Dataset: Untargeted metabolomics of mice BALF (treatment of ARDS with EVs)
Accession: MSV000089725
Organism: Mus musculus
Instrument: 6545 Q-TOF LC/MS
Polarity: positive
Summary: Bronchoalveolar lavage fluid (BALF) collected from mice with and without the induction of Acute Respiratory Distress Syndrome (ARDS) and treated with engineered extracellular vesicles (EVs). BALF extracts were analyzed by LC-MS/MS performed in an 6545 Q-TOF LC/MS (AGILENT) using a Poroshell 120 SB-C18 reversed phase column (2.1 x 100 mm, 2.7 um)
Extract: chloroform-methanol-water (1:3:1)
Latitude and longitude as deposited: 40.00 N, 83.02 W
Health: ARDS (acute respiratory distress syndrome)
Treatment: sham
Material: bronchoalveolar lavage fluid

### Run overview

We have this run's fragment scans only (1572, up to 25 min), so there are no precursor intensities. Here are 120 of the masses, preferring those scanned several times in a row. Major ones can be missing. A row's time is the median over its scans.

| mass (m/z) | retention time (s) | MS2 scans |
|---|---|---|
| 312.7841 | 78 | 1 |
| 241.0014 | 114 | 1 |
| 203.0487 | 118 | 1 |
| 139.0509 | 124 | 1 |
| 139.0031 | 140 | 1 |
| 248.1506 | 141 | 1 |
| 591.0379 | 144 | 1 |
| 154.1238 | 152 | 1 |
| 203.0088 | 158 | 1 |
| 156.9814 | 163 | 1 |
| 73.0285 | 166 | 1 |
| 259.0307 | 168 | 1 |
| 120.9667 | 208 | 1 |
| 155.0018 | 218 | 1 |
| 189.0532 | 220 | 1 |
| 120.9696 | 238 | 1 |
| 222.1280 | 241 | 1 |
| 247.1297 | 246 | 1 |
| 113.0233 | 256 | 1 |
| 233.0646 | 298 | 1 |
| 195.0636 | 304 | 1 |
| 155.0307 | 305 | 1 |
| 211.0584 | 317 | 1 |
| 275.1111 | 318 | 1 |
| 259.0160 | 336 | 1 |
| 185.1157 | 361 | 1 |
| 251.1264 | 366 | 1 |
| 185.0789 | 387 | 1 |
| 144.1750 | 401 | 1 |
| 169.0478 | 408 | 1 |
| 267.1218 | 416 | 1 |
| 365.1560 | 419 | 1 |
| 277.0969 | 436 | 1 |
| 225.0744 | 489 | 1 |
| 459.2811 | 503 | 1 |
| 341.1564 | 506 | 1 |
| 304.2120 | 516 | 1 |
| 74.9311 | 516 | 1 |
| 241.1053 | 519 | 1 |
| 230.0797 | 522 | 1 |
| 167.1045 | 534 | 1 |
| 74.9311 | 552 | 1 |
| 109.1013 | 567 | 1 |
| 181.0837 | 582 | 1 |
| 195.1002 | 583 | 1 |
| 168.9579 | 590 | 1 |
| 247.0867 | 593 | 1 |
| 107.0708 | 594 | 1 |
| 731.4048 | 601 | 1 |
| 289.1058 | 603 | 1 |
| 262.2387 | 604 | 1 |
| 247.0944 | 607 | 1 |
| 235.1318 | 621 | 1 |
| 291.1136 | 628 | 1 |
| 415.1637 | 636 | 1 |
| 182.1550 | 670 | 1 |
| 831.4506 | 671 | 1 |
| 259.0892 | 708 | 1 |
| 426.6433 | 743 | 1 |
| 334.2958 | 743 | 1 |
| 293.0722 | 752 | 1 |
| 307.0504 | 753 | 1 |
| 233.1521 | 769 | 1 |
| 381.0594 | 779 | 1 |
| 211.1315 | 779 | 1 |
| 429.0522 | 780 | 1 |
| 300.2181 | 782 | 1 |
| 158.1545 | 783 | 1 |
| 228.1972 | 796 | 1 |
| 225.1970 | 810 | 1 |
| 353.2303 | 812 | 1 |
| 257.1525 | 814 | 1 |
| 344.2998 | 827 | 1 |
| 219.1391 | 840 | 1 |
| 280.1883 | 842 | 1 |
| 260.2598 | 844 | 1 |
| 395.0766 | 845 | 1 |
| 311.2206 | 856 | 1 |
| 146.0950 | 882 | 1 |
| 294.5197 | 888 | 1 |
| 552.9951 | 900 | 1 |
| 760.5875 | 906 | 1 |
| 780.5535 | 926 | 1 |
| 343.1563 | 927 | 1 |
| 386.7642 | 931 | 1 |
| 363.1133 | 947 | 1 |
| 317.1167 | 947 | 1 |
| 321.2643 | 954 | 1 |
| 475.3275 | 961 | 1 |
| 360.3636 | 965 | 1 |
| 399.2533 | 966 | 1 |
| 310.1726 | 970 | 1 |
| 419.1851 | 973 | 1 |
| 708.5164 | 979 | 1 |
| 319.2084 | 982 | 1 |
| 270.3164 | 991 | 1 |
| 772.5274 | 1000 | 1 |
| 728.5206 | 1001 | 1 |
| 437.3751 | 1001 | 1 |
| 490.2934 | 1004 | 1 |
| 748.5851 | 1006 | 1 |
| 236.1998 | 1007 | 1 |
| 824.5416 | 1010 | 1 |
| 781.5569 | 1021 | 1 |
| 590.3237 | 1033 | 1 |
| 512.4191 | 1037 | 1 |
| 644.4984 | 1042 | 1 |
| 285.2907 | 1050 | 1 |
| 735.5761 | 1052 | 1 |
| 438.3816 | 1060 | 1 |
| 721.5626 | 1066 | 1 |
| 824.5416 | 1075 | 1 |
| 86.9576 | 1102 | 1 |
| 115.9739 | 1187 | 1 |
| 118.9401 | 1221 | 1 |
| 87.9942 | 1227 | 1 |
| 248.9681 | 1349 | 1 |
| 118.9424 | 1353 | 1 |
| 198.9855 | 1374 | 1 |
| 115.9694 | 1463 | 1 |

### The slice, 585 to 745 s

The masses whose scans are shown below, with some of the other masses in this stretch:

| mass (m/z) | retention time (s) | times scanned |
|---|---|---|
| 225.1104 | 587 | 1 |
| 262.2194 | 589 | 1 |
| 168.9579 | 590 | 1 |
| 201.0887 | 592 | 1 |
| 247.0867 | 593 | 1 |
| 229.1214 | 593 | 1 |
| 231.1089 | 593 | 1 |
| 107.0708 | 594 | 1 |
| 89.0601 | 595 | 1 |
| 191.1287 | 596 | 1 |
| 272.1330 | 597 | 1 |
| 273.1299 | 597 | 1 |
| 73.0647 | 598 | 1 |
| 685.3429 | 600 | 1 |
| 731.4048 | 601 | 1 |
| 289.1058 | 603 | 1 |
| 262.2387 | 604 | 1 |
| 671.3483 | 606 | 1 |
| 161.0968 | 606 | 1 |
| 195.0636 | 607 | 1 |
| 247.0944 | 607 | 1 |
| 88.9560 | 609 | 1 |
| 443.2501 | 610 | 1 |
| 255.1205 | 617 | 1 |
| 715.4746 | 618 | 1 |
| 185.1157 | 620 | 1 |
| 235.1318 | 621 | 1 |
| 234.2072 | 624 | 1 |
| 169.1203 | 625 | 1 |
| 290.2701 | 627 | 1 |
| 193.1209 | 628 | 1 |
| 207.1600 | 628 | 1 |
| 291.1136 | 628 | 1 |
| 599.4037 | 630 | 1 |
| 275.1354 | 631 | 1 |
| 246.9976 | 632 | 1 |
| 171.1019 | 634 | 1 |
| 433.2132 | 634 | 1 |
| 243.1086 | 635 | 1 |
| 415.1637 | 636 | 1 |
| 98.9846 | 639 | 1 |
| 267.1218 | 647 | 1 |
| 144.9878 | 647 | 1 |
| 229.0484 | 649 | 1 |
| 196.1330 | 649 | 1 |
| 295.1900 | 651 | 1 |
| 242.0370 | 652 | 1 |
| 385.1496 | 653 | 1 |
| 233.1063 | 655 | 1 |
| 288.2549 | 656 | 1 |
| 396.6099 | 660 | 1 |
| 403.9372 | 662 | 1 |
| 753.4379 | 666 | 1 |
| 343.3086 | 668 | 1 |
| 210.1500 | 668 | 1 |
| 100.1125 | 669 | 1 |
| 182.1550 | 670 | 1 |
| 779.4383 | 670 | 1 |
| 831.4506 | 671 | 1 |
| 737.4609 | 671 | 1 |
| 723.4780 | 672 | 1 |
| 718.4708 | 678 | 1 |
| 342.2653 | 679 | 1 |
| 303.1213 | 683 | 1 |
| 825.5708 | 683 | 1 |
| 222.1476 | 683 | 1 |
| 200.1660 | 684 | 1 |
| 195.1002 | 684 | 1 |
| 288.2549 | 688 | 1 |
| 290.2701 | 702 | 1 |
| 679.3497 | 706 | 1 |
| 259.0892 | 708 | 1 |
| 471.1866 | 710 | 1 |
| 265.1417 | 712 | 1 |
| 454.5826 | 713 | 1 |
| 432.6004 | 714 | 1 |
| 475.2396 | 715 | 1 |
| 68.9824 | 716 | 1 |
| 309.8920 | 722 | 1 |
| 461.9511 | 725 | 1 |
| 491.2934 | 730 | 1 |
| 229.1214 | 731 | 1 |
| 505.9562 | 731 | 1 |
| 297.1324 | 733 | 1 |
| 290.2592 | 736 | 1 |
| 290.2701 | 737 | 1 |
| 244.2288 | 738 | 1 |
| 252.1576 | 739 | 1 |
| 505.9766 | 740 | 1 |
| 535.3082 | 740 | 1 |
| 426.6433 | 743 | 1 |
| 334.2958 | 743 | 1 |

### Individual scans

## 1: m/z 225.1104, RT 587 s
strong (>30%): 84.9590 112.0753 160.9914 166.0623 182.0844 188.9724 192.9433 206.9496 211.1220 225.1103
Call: Best ion formula, uncertain: C10H18NaO4+. This spectrum alone may not be enough to confirm it. Much of the strong signal is not assigned to this ion.

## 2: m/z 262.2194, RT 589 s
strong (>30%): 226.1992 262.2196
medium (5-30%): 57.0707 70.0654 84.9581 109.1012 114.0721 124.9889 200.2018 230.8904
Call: Unknown.

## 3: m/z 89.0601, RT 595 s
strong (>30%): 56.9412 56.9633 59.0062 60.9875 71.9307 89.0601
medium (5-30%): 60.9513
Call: Best ion formula, uncertain: C4H9O2+. Much of the strong signal is not assigned to this ion.

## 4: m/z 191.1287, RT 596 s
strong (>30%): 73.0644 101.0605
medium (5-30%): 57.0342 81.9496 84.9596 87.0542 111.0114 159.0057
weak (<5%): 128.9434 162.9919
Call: Likely formula C9H18O4 ([M+H]+, ion C9H19O4+). Estimated probability 0.95.
Peaks: 101.0605 C5H9O2+ loss of C4H10O2 | 73.0644 C4H9O+ loss of C5H10O3 | 57.0342 C3H5O+ loss of C6H14O3
Possible structures for C9H18O4 [M+H]+ (probability): 1-(1-methoxypropan-2-yloxy)propan-2-yl acetate, COCC(C)OCC(C)OC(C)=O, p=0.43 | 2-(1-methoxypropan-2-yloxy)propyl acetate, COCC(C)OC(C)COC(C)=O, p=0.06 | 2-(2-methoxypropoxy)propyl acetate, COC(C)COC(C)COC(C)=O, p=0.04 | other, p=0.47

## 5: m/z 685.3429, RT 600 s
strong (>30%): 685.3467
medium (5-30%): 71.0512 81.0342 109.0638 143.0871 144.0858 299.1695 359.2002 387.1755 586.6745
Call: No annotation.

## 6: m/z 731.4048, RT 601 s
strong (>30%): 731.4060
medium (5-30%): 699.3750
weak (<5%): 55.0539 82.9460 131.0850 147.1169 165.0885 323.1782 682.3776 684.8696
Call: Losses from the precursor: CH4O to 699.3750.

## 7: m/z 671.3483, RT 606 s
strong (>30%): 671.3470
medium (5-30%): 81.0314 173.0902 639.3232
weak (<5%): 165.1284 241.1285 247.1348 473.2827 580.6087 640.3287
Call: Losses from the precursor: CH4O to 639.3232. Formula candidates: C41H48N2NaO5+ 0.32.

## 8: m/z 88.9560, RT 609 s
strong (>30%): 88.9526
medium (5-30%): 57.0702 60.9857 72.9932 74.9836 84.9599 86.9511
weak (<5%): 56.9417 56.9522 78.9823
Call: Reads as inorganic or metal-containing ion. Estimated probability 0.80.

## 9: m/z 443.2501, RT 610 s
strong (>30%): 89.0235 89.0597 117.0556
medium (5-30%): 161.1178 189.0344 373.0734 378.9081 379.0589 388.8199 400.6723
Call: Unknown.

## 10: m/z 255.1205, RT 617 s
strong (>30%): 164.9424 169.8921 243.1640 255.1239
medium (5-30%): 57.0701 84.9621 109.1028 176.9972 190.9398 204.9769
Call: Unknown.

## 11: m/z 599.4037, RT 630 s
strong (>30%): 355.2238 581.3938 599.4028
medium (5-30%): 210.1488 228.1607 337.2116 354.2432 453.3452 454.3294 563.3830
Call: Likely formula C30H54N4O8 ([M+H]+, ion C30H55N4O8+). Estimated probability 0.95.
Peaks: 599.4028 C30H55N4O8+ (precursor) | 581.3938 C30H53N4O7+ loss of H2O | 563.3830 C30H51N4O6+ loss of 2 H2O | 454.3294 C24H44N3O5+ loss of C6H11NO3 | 453.3452 C24H45N4O4+ loss of C6H10O4 | 355.2238 C18H31N2O5+ | 354.2432 C20H34O5+• | 228.1607 C12H22NO3+ | 210.1488 C12H20NO2+
Possible structures for C30H54N4O8 [M+H]+ (probability): O=C(O)CCCCC(=O)NCCCCCCNC(=O)CCCCC(=O)NCCCCCCNC(=O)CCCCC(=O)O (in silico), p=0.13 | O=C(O)CCCCCNC(=O)CCCCCNC(=O)CCCCCNC(=O)CCCCCNC(=O)CCCCC(=O)O, p=0.05 | O=C(O)CCCCCNC(=O)CCCCCNC(=O)CCCCC(=O)NCCCCCC(=O)NCCCCCC(=O)O, p=0.03 | other, p=0.79

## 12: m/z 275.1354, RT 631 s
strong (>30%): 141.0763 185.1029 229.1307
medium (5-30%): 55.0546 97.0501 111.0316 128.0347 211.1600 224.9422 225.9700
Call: No annotation.

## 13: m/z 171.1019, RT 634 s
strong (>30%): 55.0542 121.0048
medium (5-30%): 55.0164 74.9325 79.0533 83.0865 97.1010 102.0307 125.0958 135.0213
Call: Composition C9H15O3+; not identified further. Estimated probability 0.99.
Peaks: 125.0958 C8H13O+ loss of CH2O2 | 97.1010 C7H13+ loss of C2H2O3 | 83.0865 C6H11+ loss of C3H4O3 | 79.0533 C6H7+ loss of C3H8O3 | 55.0542 C4H7+ loss of C5H8O3
Possible structures for C9H14O3 [M+H]+ (probability): 3,3,4,4-tetramethyloxane-2,6-dione, CC1(C)CC(=O)OC(=O)C1(C)C, p=0.05 | 3-methyl-3-propyloxane-2,6-dione, CCCC1(C)CCC(=O)OC1=O, p=0.05 | 3-(2-methylpropyl)oxane-2,6-dione, CC(C)CC1CCC(=O)OC1=O, p=0.05 | 3-butyloxane-2,6-dione, CCCCC1CCC(=O)OC1=O, p=0.03 | 3,3-diethyloxane-2,6-dione, CCC1(CC)CCC(=O)OC1=O, p=0.03 | other, p=0.79

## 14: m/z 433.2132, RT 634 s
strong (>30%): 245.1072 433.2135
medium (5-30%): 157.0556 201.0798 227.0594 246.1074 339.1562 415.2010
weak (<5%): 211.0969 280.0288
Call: Losses from the precursor: H2O to 415.2010. Formula candidates: C18H33N4O6S+ 0.10.

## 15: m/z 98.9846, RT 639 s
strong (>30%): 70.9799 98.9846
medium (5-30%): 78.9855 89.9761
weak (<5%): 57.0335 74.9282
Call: Reads as inorganic or metal-containing ion. This scan alone may not settle the call. Estimated probability 0.70.

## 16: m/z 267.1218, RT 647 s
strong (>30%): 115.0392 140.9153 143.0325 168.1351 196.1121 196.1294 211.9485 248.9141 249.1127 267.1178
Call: Unknown.

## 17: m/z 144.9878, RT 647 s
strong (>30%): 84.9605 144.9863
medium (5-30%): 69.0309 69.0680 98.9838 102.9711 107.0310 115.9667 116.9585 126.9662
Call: Reads as inorganic or metal-containing ion. Estimated probability 0.80.

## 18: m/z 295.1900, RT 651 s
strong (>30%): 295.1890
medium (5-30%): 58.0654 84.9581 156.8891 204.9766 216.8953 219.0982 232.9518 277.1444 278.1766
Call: No annotation.

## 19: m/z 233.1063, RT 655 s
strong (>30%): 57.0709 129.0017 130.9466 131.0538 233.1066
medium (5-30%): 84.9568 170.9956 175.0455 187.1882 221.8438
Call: Not annotated.

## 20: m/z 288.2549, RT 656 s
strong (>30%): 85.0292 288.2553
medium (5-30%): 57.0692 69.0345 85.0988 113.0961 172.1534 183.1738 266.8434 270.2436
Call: Composition C16H34NO3+; not identified further. Estimated probability 0.98.
Peaks: 288.2553 C16H34NO3+ (precursor) | 270.2436 C16H32NO2+ loss of H2O | 183.1738 C12H23O+ loss of C4H11NO2 | 113.0961 C7H13O+ loss of C9H21NO2 | 85.0292 C4H5O2+ | 69.0345 C4H5O+ | 57.0692 C4H9+

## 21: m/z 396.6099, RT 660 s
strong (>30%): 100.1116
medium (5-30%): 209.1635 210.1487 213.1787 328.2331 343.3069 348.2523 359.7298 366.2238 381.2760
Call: Unknown.

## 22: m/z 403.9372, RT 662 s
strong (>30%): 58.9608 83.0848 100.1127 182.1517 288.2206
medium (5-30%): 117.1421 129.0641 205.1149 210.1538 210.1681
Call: No annotation.

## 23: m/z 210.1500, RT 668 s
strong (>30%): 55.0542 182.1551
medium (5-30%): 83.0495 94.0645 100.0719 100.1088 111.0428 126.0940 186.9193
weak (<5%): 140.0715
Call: Composition C12H20NO2+; not identified further. Estimated probability 0.99.
Peaks: 182.1551 C11H20NO+ loss of CO | 140.0715 C7H10NO2+ loss of C5H10 | 94.0645 C6H8N+ loss of C6H12O2 | 83.0495 C5H7O+ loss of C7H13NO | 55.0542 C4H7+ loss of C8H13NO2

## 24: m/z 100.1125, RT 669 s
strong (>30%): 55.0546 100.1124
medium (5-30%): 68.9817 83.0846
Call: Composition C6H14N+; not identified further. This scan alone may not settle the call.

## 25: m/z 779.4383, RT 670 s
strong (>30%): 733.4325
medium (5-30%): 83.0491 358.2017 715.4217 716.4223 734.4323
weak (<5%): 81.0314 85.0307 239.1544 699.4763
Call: Losses from the precursor: CH2O2 to 733.4325, CH2O2 + H2O to 715.4217.

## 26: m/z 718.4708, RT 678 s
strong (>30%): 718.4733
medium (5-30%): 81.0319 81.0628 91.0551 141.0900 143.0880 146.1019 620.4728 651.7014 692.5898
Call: Unknown.

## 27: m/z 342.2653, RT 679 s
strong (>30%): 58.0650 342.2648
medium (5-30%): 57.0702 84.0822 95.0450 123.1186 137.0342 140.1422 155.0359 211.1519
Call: Best ion formula, uncertain: C19H36NO4+. Estimated probability 0.61.
Peaks: 342.2648 C19H36NO4+ (precursor) | 58.0650 C3H8N+ | 57.0702 C4H9+

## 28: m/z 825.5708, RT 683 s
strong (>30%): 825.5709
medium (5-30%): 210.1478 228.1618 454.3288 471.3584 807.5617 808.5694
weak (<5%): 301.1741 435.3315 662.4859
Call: Losses from the precursor: H2O to 807.5617.

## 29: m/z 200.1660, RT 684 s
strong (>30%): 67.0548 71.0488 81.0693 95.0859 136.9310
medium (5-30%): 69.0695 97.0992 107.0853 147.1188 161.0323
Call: Best ion formula, uncertain: C11H22NO2+. Estimated probability 0.86.
Peaks: 107.0853 C8H11+ | 95.0859 C7H11+ loss of C4H11NO2 | 81.0693 C6H9+ loss of C5H13NO2 | 71.0488 C4H7O+ loss of C7H15NO | 69.0695 C5H9+ loss of C6H13NO2 | 67.0548 C5H7+ loss of C6H15NO2

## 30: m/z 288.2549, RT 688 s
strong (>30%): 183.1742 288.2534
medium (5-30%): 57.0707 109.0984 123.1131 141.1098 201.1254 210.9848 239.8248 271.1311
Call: Composition C16H34NO3+; not identified further. Estimated probability 0.95.
Peaks: 288.2534 C16H34NO3+ (precursor) | 183.1742 C12H23O+ loss of C4H11NO2 | 57.0707 C4H9+

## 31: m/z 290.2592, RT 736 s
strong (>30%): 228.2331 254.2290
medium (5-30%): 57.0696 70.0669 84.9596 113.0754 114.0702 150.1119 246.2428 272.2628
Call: No annotation.

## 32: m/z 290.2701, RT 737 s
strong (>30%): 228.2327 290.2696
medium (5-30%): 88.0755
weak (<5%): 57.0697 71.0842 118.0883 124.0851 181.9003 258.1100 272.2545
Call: Best ion formula, uncertain: C16H36NO3+. This spectrum alone may not be enough to confirm it. Estimated probability 0.68.
Peaks: 290.2696 C16H36NO3+ (precursor) | 228.2327 C14H30NO+ loss of C2H6O2 | 88.0755 C4H10NO+ | 57.0697 C4H9+
Possible structures for C16H35NO3 [M+H]+ (probability): 1-[bis(2-hydroxyethyl)amino]dodecan-2-ol, CCCCCCCCCCC(O)CN(CCO)CCO, p=0.26 | other, p=0.74

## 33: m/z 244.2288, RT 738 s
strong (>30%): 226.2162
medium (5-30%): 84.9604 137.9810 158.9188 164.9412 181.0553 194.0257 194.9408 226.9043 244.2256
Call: Likely formula C14H29NO2 ([M+H]+, ion C14H30NO2+). Estimated probability 0.83.
Peaks: 244.2256 C14H30NO2+ (precursor) | 226.2162 C14H28NO+ loss of H2O
Possible structures for C14H29NO2 [M+H]+ (probability): 3-dehydrotetradecasphinganine, CCCCCCCCCCCC(=O)C(N)CO, p=0.07 | 4-hydroxy-N-(7-methyloctyl)pentanamide, CC(C)CCCCCCNC(=O)CCC(C)O, p=0.06 | CCCCCCC(O)CCCN1CCOCC1 (in silico), p=0.04 | other, p=0.83

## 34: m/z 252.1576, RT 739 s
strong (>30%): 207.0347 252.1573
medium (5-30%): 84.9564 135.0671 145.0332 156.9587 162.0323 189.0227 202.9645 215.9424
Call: Best ion formula, uncertain: C12H23NNaO3+. Another ion of the same compound would help confirm this.

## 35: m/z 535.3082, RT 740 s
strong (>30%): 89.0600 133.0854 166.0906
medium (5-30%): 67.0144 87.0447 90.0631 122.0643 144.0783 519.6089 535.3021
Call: No annotation.

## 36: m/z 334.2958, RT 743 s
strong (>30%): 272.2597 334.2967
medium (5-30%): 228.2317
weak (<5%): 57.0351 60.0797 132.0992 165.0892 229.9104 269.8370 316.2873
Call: Best ion formula, uncertain: C18H40NO4+. Estimated probability 0.57.
Peaks: 334.2967 C18H40NO4+ (precursor) | 316.2873 C18H38NO3+ loss of H2O | 272.2597 C16H34NO2+ loss of C2H6O2 | 228.2317 C14H30NO+ loss of C4H10O3

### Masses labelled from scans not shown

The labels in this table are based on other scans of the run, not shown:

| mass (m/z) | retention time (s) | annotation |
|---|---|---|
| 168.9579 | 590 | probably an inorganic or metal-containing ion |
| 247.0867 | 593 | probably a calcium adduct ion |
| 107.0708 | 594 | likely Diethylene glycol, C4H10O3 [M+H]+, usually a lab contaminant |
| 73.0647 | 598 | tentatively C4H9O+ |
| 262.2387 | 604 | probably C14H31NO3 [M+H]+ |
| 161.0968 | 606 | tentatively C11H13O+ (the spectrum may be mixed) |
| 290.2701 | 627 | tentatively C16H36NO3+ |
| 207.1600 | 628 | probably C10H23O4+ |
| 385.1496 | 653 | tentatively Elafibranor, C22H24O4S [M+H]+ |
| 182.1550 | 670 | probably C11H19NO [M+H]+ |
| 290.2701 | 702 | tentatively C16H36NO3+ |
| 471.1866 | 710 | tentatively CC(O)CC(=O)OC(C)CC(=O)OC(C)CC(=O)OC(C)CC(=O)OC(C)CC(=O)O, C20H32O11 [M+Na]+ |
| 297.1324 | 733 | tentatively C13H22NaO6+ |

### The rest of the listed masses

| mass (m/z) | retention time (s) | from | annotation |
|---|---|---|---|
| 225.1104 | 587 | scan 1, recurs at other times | tentatively C10H18NaO4+ (the spectrum may be mixed) (perhaps background, or a peak's tail) |
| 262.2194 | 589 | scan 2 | unknown |
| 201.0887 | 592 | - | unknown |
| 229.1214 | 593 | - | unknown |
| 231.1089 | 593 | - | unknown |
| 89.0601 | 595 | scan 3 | tentatively C4H9O2+ (the spectrum may be mixed) |
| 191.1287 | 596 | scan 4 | probably C9H18O4 [M+H]+ |
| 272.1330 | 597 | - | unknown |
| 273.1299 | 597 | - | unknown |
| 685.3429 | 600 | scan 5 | unknown |
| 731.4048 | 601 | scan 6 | unknown |
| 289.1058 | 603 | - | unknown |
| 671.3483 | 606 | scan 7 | unknown |
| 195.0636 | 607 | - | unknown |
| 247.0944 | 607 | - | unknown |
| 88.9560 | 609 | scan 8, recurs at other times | probably an inorganic or metal-containing ion (perhaps background, or a peak's tail) |
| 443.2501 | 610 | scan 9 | unknown |
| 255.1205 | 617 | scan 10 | unknown |
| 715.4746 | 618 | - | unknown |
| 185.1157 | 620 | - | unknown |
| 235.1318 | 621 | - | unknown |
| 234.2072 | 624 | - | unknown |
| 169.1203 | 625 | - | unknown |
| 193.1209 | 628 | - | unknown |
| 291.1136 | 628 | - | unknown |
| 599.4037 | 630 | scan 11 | probably C30H54N4O8 [M+H]+ |
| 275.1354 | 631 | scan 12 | unknown |
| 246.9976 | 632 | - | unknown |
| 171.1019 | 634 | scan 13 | C9H15O3+ |
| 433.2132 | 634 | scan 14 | unknown |
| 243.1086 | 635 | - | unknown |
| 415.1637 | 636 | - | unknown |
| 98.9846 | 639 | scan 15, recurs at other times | probably an inorganic or metal-containing ion (perhaps background, or a peak's tail) |
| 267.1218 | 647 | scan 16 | unknown |
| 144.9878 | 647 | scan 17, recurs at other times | probably an inorganic or metal-containing ion (perhaps background, or a peak's tail) |
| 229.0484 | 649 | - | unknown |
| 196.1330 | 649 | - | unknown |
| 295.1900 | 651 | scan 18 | unknown |
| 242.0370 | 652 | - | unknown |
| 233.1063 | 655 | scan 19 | unknown |
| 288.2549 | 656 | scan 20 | C16H34NO3+ |
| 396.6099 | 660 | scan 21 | unknown |
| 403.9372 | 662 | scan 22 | unknown |
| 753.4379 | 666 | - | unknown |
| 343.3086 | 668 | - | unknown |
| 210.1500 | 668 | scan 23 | C12H20NO2+ |
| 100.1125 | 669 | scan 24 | probably C6H14N+ |
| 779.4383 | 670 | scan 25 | unknown |
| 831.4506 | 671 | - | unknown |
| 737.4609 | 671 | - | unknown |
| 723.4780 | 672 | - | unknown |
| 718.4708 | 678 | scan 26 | unknown |
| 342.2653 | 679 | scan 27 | tentatively C19H36NO4+ |
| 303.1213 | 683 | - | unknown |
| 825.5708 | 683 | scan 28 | unknown |
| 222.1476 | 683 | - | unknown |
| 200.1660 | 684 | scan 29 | tentatively C11H22NO2+ |
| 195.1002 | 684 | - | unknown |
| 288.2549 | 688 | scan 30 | C16H34NO3+ |
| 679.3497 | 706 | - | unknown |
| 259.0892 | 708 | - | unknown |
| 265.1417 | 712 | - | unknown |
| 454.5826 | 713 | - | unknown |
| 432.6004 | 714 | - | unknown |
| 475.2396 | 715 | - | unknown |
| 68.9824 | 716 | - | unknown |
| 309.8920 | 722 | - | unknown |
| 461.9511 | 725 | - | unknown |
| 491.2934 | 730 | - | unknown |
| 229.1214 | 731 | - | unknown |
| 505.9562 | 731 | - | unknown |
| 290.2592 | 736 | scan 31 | unknown |
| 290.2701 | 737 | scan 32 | tentatively C16H36NO3+ |
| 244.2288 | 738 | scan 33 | probably C14H29NO2 [M+H]+ |
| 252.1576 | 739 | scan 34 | tentatively C12H23NNaO3+ |
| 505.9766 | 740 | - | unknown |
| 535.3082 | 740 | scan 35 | unknown |
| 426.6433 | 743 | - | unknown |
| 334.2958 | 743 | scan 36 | tentatively C18H40NO4+ |